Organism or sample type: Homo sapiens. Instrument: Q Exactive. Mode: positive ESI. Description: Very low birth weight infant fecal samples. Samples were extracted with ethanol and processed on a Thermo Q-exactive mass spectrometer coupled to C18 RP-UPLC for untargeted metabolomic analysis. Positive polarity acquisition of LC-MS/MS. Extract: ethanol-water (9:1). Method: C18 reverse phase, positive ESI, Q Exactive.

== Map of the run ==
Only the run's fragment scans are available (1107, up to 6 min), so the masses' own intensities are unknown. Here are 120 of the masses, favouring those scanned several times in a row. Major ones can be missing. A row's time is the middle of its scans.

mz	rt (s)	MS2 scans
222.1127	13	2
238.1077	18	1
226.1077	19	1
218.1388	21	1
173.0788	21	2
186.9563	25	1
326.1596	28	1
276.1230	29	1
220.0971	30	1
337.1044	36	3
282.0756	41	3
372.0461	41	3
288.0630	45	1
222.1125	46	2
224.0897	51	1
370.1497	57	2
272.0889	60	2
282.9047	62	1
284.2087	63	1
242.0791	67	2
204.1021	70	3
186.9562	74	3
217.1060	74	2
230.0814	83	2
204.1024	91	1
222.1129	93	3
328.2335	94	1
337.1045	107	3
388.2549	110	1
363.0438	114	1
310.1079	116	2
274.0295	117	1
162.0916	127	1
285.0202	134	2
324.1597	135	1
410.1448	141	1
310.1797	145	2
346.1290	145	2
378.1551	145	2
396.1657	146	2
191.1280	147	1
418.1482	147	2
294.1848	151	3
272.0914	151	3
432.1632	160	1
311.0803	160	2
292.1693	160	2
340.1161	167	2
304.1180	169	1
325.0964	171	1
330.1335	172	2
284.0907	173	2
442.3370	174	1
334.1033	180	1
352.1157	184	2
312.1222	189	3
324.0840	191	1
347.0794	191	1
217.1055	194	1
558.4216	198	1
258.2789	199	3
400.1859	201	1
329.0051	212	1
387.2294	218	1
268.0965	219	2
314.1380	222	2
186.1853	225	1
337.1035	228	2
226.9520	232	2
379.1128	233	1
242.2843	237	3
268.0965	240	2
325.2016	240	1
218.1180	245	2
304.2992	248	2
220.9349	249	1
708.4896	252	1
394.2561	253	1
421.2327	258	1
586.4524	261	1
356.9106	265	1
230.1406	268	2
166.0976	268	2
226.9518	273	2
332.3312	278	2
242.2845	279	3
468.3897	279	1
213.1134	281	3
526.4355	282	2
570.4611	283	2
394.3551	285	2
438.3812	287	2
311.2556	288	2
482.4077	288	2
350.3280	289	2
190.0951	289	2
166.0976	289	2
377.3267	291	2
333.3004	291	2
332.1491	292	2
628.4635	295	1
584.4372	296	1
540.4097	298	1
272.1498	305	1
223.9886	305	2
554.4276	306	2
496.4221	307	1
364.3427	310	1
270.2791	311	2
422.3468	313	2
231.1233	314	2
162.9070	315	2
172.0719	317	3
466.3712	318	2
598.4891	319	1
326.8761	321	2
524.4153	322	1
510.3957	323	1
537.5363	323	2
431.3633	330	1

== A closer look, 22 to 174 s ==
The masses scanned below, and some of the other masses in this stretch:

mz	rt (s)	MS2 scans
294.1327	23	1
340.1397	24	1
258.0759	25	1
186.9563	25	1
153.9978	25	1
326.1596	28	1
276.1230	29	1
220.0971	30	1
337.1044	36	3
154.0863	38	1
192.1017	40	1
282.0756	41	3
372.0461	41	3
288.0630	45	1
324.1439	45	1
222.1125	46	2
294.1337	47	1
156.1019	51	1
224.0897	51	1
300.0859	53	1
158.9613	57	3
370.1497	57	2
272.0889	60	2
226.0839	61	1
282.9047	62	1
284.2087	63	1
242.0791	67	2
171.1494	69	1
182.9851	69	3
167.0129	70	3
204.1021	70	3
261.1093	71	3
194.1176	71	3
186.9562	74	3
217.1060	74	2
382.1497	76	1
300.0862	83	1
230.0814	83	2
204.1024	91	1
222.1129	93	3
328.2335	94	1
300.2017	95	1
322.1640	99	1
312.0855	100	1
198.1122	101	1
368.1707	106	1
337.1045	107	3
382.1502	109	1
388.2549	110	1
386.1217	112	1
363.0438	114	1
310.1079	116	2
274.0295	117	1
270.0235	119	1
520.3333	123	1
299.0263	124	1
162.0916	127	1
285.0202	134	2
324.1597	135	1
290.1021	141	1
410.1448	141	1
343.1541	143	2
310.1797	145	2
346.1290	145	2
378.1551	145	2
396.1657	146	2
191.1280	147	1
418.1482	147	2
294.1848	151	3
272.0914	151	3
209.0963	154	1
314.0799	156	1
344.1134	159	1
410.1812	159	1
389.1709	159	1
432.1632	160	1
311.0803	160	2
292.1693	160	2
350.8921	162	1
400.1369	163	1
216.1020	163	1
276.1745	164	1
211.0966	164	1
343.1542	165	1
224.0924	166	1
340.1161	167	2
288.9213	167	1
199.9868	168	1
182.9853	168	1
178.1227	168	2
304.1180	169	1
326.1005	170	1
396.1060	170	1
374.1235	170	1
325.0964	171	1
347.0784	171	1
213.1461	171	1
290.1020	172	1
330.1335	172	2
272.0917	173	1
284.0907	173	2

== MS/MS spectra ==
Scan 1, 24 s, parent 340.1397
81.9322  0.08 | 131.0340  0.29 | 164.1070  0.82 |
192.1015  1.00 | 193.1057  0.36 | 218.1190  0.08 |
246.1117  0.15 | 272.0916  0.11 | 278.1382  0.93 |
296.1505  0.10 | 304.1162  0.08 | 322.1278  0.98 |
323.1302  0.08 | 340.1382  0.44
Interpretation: Tentative composition C16H22NO7+.
Annotated peaks: 131.0340: C5H7O4+; 164.1070: C10H14NO+ loss of C6H8O6; 192.1015: C11H14NO2+ loss of C5H8O5; 218.1190: C13H16NO2+ loss of C3H6O5; 246.1117: C14H16NO3+ loss of C2H6O4; 272.0916: C15H14NO4+; 278.1382: C15H20NO4+ loss of CH2O3; 296.1505: C15H22NO5+ loss of CO2; 304.1162: C16H18NO5+ loss of 2 H2O; 322.1278: C16H20NO6+ loss of H2O; 340.1382: precursor

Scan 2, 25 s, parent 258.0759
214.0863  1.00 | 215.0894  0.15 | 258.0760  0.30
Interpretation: Tentative composition C14H12NO4+.
Annotated peaks: 214.0863: C13H12NO2+ loss of CO2; 258.0760: precursor

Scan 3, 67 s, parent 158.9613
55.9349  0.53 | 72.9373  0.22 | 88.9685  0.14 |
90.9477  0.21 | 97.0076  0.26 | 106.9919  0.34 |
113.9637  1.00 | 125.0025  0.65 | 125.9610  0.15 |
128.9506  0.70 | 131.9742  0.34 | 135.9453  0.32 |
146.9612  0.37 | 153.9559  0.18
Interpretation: Reads as salt cluster ion.

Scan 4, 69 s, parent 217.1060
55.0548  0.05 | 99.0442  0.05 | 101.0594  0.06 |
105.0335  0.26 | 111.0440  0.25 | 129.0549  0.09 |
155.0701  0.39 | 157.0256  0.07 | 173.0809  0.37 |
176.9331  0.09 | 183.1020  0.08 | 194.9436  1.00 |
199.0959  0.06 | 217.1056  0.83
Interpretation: Tentative composition C10H17O5+. This spectrum alone may not be enough to confirm it.
Annotated peaks: 55.0548: C4H7+ loss of C6H10O5; 99.0442: C5H7O2+ loss of C5H10O3; 101.0594: C5H9O2+ loss of C5H8O3; 105.0335: C7H5O+; 111.0440: C6H7O2+ loss of C4H10O3; 129.0549: C6H9O3+ loss of C4H8O2; 155.0701: C8H11O3+ loss of C2H6O2; 173.0809: C8H13O4+ loss of C2H4O; 199.0959: C10H15O4+ loss of H2O; 217.1056: precursor

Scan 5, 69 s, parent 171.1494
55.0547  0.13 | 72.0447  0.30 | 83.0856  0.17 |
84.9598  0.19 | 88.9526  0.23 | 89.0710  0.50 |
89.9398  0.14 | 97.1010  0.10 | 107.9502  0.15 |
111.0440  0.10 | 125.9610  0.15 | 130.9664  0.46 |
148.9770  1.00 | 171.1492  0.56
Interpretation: Tentative composition C9H19N2O+. Some main peaks are unassigned, so the spectrum may be mixed.

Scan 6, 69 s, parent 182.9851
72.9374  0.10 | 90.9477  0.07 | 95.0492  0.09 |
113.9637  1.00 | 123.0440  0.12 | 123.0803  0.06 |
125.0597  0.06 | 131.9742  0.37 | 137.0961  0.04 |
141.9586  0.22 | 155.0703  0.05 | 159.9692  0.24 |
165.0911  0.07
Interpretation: Reads as iron adduct ion (FeC5H7N2O2+). A better scan would help confirm this.

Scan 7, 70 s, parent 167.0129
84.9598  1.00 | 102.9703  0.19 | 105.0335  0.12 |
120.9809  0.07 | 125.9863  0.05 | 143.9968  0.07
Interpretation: Reads as inorganic or metal-containing ion.

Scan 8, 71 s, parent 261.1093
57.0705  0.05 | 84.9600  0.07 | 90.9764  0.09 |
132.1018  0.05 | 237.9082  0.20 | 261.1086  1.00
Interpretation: The ion is C13H18NaO4+. This ion alone may not settle the call.

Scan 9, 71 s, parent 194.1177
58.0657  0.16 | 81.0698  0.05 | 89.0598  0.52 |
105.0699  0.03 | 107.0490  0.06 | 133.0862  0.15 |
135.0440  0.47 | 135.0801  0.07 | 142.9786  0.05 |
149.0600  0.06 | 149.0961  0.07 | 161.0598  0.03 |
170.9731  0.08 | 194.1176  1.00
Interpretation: The ion is C11H16NO2+. A better scan would help confirm this.
Annotated peaks: 58.0657: C3H8N+ loss of C8H8O2; 81.0698: C6H9+ loss of C5H7NO2; 105.0699: C8H9+ loss of C3H7NO2; 107.0490: C7H7O+ loss of C4H9NO; 135.0440: C8H7O2+ loss of C3H9N; 135.0801: C9H11O+ loss of C2H5NO; 149.0600: C9H9O2+ loss of C2H7N; 149.0961: C10H13O+ loss of CH3NO; 194.1176: precursor

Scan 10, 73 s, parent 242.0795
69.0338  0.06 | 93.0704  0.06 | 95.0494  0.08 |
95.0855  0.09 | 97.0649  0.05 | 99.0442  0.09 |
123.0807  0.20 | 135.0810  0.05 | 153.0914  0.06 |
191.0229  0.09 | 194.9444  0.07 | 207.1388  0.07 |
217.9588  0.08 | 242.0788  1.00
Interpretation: Tentative composition C12H13NNaO3+.
Annotated peaks: 69.0338: C4H5O+ loss of C8H8NNaO2; 93.0704: C7H9+ loss of C5H4NNaO3; 95.0494: C6H7O+ loss of C6H6NNaO2; 95.0855: C7H11+ loss of C5H2NNaO3; 97.0649: C6H9O+ loss of C6H4NNaO2; 99.0442: C5H7O2+ loss of C7H6NNaO; 123.0807: C8H11O+ loss of C4H2NNaO2; 135.0810: C9H11O+ loss of C3H2NNaO2; 242.0788: precursor

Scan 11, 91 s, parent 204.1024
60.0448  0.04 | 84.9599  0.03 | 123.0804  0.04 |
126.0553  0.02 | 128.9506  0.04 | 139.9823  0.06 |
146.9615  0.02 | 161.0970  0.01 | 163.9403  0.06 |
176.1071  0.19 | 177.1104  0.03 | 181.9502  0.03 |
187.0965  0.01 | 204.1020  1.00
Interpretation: The ion is C12H14NO2+. Possibly formed in the source.
Annotated peaks: 60.0448: C2H6NO+ loss of C10H8O; 123.0804: C8H11O+ loss of C4H3NO; 126.0553: C6H8NO2+ loss of C6H6; 161.0970: C11H13O+ loss of HNCO; 176.1071: C11H14NO+ loss of CO; 204.1020: precursor

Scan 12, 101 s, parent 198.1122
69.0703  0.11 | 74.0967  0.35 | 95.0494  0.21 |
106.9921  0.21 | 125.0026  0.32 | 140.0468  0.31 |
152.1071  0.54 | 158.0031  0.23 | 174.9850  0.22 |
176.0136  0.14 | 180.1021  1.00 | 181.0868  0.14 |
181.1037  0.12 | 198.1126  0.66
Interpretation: Ion C10H16NO3+, likely [M+H]+ of C10H15NO3; structure open.
Annotated peaks: 69.0703: C5H9+ loss of C5H7NO3; 74.0967: C4H12N+ loss of C6H4O3; 95.0494: C6H7O+ loss of C4H9NO2; 140.0468: C7H8O3+•; 152.1071: C9H14NO+ loss of CH2O2; 180.1021: C10H14NO2+ loss of H2O; 181.0868: C10H13O3+ loss of NH3; 198.1126: precursor

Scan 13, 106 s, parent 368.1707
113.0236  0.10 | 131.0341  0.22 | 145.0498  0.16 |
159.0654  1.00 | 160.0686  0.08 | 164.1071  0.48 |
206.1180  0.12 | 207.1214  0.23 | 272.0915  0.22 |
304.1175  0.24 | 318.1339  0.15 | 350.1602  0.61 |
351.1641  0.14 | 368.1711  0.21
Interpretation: Ion C18H26NO7+, likely [M+H]+ of C18H25NO7; structure open.
Annotated peaks: 113.0236: C5H5O3+; 131.0341: C5H7O4+; 145.0498: C6H9O4+; 159.0654: C7H11O4+; 164.1071: C10H14NO+; 206.1180: C12H16NO2+ loss of C6H10O5; 207.1214: C9H19O5+ loss of C9H7NO2; 272.0915: C15H14NO4+; 304.1175: C16H18NO5+; 318.1339: C17H20NO5+; 350.1602: C18H24NO6+ loss of H2O; 368.1711: precursor

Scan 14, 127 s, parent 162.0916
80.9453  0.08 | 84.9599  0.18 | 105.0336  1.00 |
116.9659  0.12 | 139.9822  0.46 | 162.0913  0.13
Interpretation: The ion is C10H12NO+.
Annotated peaks: 105.0336: C7H5O+ loss of C3H7N; 162.0913: precursor

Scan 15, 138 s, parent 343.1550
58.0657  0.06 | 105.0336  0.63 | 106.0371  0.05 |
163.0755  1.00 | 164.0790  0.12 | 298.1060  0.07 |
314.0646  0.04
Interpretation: The ion is C20H23O5+. This ion alone may not settle the call.
Annotated peaks: 105.0336: C7H5O+; 163.0755: C10H11O2+ loss of C10H12O3

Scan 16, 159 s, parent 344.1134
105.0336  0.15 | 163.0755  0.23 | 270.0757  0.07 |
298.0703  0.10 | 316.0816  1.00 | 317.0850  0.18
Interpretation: Ion C18H18NO6+, likely [M+H]+ of C18H17NO6; structure open. A better scan would help confirm this.
Annotated peaks: 105.0336: C7H5O+; 163.0755: C10H11O2+ loss of C8H7NO4; 270.0757: C15H12NO4+ loss of C3H6O2; 298.0703: C16H12NO5+ loss of C2H6O; 316.0816: C16H14NO6+ loss of C2H4

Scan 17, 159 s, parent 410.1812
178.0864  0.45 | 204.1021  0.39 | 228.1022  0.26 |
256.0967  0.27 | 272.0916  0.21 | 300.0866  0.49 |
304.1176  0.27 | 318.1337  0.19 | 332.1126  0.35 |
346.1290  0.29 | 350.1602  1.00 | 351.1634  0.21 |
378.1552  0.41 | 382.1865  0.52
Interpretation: Ion C20H28NO8+, likely [M+H]+ of C20H27NO8; structure open.
Annotated peaks: 178.0864: C10H12NO2+; 204.1021: C12H14NO2+; 228.1022: C14H14NO2+ loss of C6H14O6; 304.1176: C16H18NO5+ loss of C4H10O3; 318.1337: C17H20NO5+ loss of C3H8O3; 332.1126: C17H18NO6+; 346.1290: C18H20NO6+; 350.1602: C18H24NO6+ loss of C2H4O2; 378.1552: C19H24NO7+ loss of CH4O; 382.1865: C19H28NO7+ loss of CO

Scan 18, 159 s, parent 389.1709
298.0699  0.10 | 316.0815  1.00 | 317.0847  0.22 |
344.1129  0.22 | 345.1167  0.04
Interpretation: Tentative composition C20H25N2O6+.
Annotated peaks: 316.0815: C16H14NO6+ loss of C4H11N; 344.1129: C18H18NO6+ loss of C2H7N

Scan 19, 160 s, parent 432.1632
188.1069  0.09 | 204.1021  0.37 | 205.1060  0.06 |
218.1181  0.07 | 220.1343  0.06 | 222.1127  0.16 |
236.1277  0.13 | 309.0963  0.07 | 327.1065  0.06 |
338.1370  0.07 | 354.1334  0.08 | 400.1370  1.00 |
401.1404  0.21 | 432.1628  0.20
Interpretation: Elutes with scan 17, and together they fit one molecule, C20H27NO8, as [M+H]+ there and [M+Na]+ here. The ion is then C20H27NNaO8+.
Annotated peaks: 188.1069: C12H14NO+; 204.1021: C12H14NO2+; 218.1181: C13H16NO2+; 220.1343: C13H18NO2+; 222.1127: C12H16NO3+; 236.1277: C13H18NO3+ loss of C7H9NaO5; 400.1370: C19H23NNaO7+ loss of CH4O; 432.1628: precursor

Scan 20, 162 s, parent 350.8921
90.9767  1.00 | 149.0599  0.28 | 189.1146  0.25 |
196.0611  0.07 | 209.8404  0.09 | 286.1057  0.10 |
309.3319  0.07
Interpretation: Reads as inorganic or metal-containing ion. A better scan would help confirm this.

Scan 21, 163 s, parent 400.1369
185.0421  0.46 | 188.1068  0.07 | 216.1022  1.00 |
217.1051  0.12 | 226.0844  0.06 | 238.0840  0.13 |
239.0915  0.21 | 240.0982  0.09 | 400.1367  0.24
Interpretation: Ion C19H23NNaO7+, likely [M+Na]+ of C19H23NO7; structure open.
Annotated peaks: 185.0421: C6H10NaO5+; 188.1068: C12H14NO+; 216.1022: C13H14NO2+ loss of C6H9NaO5; 226.0844: C12H13NNaO2+ loss of C7H10O5; 238.0840: C13H13NNaO2+ loss of C6H10O5; 239.0915: C12H15O5+ loss of C7H8NNaO2; 240.0982: C13H15NNaO2+ loss of C6H8O5; 400.1367: precursor

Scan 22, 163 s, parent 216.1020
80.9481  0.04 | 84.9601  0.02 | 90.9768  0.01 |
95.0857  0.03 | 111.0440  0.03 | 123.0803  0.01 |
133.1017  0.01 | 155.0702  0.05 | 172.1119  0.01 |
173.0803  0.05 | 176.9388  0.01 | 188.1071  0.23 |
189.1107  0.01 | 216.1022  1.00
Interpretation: Tentative composition C13H14NO2+.
Annotated peaks: 95.0857: C7H11+ loss of C6H3NO2; 111.0440: C6H7O2+ loss of C7H7N; 123.0803: C8H11O+ loss of C5H3NO; 133.1017: C10H13+ loss of C3HNO2; 172.1119: C12H14N+ loss of CO2; 188.1071: C12H14NO+ loss of CO; 216.1022: precursor

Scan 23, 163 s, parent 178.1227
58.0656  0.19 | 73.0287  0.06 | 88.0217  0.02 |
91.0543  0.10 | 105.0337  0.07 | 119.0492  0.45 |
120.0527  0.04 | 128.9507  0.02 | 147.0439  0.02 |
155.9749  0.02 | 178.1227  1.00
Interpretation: [M]+ of C11H16NO, probably trimethyl(phenacyl)azanium, C[N+](C)(C)CC(=O)c1ccccc1.
Structure candidates for C11H16NO [M]+, most likely first: trimethyl(phenacyl)azanium, C[N+](C)(C)CC(=O)c1ccccc1: 0.76; not listed: 0.24
Annotated peaks: 58.0656: C3H8N+ dimethyliminium; 91.0543: C7H7+ loss of C4H9NO; 105.0337: C7H5O+ benzoyl; 119.0492: C8H7O+ (*CC(=O)c1ccccc1); 178.1227: precursor

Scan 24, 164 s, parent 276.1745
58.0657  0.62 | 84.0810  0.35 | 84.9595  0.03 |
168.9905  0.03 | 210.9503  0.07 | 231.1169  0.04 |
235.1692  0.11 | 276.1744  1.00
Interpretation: [M+H]+ of C20H21N; best candidate, uncertain: cyclobenzaprine, CN(C)CCC=C1c2ccccc2C=Cc2ccccc21. Class: Dibenzocycloheptenes.
Structure candidates, most likely first: cyclobenzaprine, CN(C)CCC=C1c2ccccc2C=Cc2ccccc21 as [M+H]+: 0.54; E-10-Hydroxyamitriptyline, CN(C)CCC=C1c2ccccc2CC(O)c2ccccc21 as [M+H-H2O]+: 0.12; not listed: 0.34
Annotated peaks: 58.0657: C3H8N+; 84.0810: C5H10N+ loss of C15H12; 231.1169: C18H15+ loss of C2H7N; 276.1744: precursor

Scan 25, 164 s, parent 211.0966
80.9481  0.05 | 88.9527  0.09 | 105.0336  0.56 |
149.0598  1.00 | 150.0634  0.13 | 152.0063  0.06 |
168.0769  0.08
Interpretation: [M+H]+ of C11H14O4; best candidate, uncertain: 2-(2-Hydroxyethoxy)ethyl benzoate, O=C(OCCOCCO)c1ccccc1. Class: Benzene and substituted derivatives.
Structure candidates for C11H14O4 [M+H]+, most likely first: 2-(2-Hydroxyethoxy)ethyl benzoate, O=C(OCCOCCO)c1ccccc1: 0.61; not listed: 0.39
Annotated peaks: 105.0336: C7H5O+ loss of C4H10O3; 149.0598: C9H9O2+ loss of C2H6O2

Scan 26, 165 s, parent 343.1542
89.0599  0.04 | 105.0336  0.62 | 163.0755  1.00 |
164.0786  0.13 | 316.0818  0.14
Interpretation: [M+H]+ of C20H22O5; best candidate, uncertain: Di(propylene glycol) dibenzoate, CC(COCC(C)OC(=O)c1ccccc1)OC(=O)c1ccccc1.
Structure candidates for C20H22O5 [M+H]+, most likely first: Di(propylene glycol) dibenzoate, CC(COCC(C)OC(=O)c1ccccc1)OC(=O)c1ccccc1: 0.60; 2-(2-benzoyloxypropoxy)propyl benzoate, CC(COC(=O)c1ccccc1)OCC(C)OC(=O)c1ccccc1: 0.11; 3-(3-benzoyloxypropoxy)propyl benzoate, O=C(OCCCOCCCOC(=O)c1ccccc1)c1ccccc1: 0.10; 2-(1-benzoyloxypropan-2-yloxy)propyl benzoate, CC(COC(=O)c1ccccc1)OC(C)COC(=O)c1ccccc1: 0.09; not listed: 0.10
Annotated peaks: 105.0336: C7H5O+; 163.0755: C10H11O2+ loss of C10H12O3

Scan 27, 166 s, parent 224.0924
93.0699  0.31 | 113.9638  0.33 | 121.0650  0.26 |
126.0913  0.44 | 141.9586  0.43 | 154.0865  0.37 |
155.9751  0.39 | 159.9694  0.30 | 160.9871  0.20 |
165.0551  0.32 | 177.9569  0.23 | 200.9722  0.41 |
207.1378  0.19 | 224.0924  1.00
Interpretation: Tentative composition C11H14NO4+. This spectrum alone may not be enough to confirm it.

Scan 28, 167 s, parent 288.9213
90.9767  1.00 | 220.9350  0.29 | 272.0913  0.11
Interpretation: Reads as inorganic or metal-containing ion.

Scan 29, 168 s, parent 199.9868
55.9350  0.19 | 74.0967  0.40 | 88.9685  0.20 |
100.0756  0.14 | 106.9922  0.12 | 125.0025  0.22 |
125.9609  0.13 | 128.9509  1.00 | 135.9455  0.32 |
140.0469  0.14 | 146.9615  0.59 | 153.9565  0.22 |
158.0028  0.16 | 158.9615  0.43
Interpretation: Reads as inorganic or metal-containing ion.

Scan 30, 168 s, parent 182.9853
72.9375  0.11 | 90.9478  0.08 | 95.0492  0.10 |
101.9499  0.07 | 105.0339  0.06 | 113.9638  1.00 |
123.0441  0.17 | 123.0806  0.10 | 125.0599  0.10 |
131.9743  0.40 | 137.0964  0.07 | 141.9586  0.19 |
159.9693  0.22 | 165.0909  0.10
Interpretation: Reads as iron adduct ion (FeC5H7N2O2+). A better scan would help confirm this.

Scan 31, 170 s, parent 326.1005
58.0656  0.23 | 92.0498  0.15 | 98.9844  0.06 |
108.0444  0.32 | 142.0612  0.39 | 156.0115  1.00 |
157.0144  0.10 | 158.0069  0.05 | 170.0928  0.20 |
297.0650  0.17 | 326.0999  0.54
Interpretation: Ion C16H17NNaO5+, likely [M+Na]+ of C16H17NO5; structure open. This ion alone may not settle the call.
Annotated peaks: 58.0656: C3H8N+; 92.0498: C6H6N+; 108.0444: C6H6NO+; 158.0069: C3H5NNaO5+ loss of C13H12; 170.0928: C10H13NNa+ loss of C6H4O5; 326.0999: precursor

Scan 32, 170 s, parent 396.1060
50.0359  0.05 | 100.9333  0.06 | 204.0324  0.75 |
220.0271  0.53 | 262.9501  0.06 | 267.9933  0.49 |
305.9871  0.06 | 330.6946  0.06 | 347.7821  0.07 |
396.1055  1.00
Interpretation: Tentative composition C19H19NNaO7+. This ion alone may not settle the call.

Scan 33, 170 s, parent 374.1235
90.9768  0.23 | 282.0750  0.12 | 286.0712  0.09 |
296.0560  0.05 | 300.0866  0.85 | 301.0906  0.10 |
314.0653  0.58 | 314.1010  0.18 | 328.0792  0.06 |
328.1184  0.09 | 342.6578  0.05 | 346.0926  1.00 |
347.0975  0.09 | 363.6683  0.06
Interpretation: Ion C19H20NO7+, likely [M+H]+ of C19H19NO7; structure open.
Annotated peaks: 282.0750: C16H12NO4+ loss of C3H8O3; 286.0712: C15H12NO5+ loss of C4H8O2; 296.0560: C16H10NO5+; 300.0866: C16H14NO5+ loss of C3H6O2; 314.0653: C16H12NO6+ loss of C3H8O; 314.1010: C17H16NO5+ loss of C2H4O2; 328.1184: C18H18NO5+ loss of CH2O2; 346.0926: C17H16NO7+ loss of C2H4

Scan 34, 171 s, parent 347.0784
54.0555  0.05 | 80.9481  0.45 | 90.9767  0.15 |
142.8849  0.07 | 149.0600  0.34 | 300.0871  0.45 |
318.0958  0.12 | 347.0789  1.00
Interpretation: The ion is C13H16N4NaO4S+. This ion alone may not settle the call.

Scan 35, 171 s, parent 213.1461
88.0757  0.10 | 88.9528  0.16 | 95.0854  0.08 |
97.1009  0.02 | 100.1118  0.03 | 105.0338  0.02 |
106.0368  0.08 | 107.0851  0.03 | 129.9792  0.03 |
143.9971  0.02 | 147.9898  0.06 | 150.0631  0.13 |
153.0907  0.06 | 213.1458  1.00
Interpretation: The ion is C10H22NaO3+. This ion alone may not settle the call.

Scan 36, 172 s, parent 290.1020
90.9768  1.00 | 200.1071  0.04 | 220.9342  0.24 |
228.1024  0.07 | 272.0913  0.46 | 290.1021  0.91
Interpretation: Tentative composition C15H16NO5+. This ion alone may not settle the call.

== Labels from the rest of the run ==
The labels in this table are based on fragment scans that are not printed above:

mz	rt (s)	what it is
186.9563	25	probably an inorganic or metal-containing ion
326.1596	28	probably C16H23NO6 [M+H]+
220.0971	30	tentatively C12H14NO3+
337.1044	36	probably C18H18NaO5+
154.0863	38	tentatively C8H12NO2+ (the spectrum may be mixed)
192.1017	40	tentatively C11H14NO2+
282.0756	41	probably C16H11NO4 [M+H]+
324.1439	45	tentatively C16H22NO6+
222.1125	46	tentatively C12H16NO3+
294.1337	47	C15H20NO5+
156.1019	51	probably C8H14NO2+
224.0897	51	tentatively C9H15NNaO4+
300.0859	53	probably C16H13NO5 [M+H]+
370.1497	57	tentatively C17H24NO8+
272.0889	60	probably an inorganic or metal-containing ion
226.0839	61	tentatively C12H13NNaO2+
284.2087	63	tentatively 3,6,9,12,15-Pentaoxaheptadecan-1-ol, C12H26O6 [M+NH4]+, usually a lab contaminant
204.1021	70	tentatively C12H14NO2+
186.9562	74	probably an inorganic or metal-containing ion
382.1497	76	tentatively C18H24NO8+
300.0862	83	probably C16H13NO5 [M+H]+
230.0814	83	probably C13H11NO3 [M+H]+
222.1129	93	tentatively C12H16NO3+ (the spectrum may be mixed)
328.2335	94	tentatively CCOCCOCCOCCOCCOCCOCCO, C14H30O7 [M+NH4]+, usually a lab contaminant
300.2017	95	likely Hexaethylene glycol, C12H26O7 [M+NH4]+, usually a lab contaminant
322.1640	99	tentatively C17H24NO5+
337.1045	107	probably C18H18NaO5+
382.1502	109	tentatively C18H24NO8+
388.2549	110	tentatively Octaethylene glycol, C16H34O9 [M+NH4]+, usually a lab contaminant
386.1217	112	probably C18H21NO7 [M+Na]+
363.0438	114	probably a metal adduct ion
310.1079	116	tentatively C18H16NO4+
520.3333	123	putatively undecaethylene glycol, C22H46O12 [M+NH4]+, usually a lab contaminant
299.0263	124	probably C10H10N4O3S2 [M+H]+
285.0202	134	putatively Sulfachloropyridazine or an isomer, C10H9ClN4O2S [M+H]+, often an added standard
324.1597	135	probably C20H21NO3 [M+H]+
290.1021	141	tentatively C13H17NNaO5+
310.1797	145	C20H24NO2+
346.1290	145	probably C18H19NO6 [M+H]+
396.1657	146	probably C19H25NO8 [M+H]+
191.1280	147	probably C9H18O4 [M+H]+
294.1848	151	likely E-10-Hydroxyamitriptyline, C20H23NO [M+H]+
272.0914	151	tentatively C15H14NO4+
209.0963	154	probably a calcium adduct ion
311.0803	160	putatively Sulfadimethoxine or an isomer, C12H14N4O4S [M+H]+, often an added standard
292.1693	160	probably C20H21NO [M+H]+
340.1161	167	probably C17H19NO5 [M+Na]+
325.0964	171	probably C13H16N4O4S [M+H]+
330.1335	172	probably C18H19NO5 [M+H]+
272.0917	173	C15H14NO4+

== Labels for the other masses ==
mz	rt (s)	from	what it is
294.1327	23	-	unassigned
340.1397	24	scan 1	tentatively C16H22NO7+
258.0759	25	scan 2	tentatively C14H12NO4+
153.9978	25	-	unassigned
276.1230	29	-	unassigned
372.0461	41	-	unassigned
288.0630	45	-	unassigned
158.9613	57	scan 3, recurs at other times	probably a salt cluster ion (perhaps background, or a peak's tail)
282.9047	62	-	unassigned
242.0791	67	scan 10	tentatively C12H13NNaO3+
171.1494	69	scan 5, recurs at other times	tentatively C9H19N2O+ (the spectrum may be mixed) (perhaps background, or a peak's tail)
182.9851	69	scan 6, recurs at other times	probably an iron adduct ion (perhaps background, or a peak's tail)
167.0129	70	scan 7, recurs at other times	probably an inorganic or metal-containing ion (perhaps background, or a peak's tail)
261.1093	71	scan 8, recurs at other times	probably C13H18NaO4+ (perhaps background, or a peak's tail)
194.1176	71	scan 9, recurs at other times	probably C11H16NO2+ (perhaps background, or a peak's tail)
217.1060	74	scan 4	tentatively C10H17O5+
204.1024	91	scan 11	probably C12H14NO2+
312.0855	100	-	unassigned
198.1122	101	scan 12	probably C10H15NO3 [M+H]+
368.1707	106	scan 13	probably C18H25NO7 [M+H]+
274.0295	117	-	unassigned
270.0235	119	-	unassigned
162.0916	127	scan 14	C10H12NO+
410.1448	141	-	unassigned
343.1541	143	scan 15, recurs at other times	probably C20H23O5+ (perhaps background, or a peak's tail)
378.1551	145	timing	probably [M+H-H2O]+ of the molecule that gives 396.1657 (C19H25NO8)
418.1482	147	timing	probably [M+Na]+ of the molecule that gives 396.1657 (C19H25NO8)
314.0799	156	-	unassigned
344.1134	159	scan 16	probably C18H17NO6 [M+H]+
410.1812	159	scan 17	probably C20H27NO8 [M+H]+
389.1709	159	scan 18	tentatively C20H25N2O6+
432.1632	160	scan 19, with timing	probably [M+Na]+ of the molecule that gives 410.1812 (C20H27NO8)
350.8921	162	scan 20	probably an inorganic or metal-containing ion
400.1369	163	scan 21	probably C19H23NO7 [M+Na]+
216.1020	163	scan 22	tentatively C13H14NO2+
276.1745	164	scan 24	tentatively cyclobenzaprine, C20H21N [M+H]+
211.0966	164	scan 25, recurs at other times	tentatively 2-(2-Hydroxyethoxy)ethyl benzoate, C11H14O4 [M+H]+, usually a lab contaminant (perhaps background, or a peak's tail)
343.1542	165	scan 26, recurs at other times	tentatively Di(propylene glycol) dibenzoate, C20H22O5 [M+H]+, usually a lab contaminant (perhaps background, or a peak's tail)
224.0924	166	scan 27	tentatively C11H14NO4+
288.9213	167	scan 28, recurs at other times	probably an inorganic or metal-containing ion (perhaps background, or a peak's tail)
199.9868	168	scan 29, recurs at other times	probably an inorganic or metal-containing ion (perhaps background, or a peak's tail)
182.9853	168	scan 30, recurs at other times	probably an iron adduct ion (perhaps background, or a peak's tail)
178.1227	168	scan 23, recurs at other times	likely trimethyl(phenacyl)azanium, C11H16NO [M]+ (perhaps background, or a peak's tail)
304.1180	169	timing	probably [M+H]+ of the molecule that gives 326.1005 (C16H17NO5)
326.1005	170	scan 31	probably C16H17NO5 [M+Na]+
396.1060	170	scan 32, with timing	probably [M+Na]+ of the molecule that gives 374.1235 (C19H19NO7)
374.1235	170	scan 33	probably C19H19NO7 [M+H]+
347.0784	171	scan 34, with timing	probably [M+Na]+ of the molecule that gives 325.0964 (C13H16N4O4S)
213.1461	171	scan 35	probably C10H22NaO3+
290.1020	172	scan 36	tentatively C15H16NO5+
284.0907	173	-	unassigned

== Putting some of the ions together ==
- At 146 s, 3 masses probably come from one molecule, C19H25NO8: 396.1657 [M+H]+, 418.1482 [M+Na]+ and 378.1551 [M+H-H2O]+.
- At 159 s, 2 masses probably come from one molecule, C20H27NO8: 410.1812 [M+H]+ and 432.1632 [M+Na]+.
- At 170 s, 2 masses probably come from one molecule, C16H17NO5: 326.1005 [M+Na]+ and 304.1180 [M+H]+.
- At 170 s, 2 masses probably come from one molecule, C19H19NO7: 374.1235 [M+H]+ and 396.1060 [M+Na]+.
- At 171 s, 2 masses probably come from one molecule, C13H16N4O4S: 325.0964 [M+H]+ and 347.0784 [M+Na]+.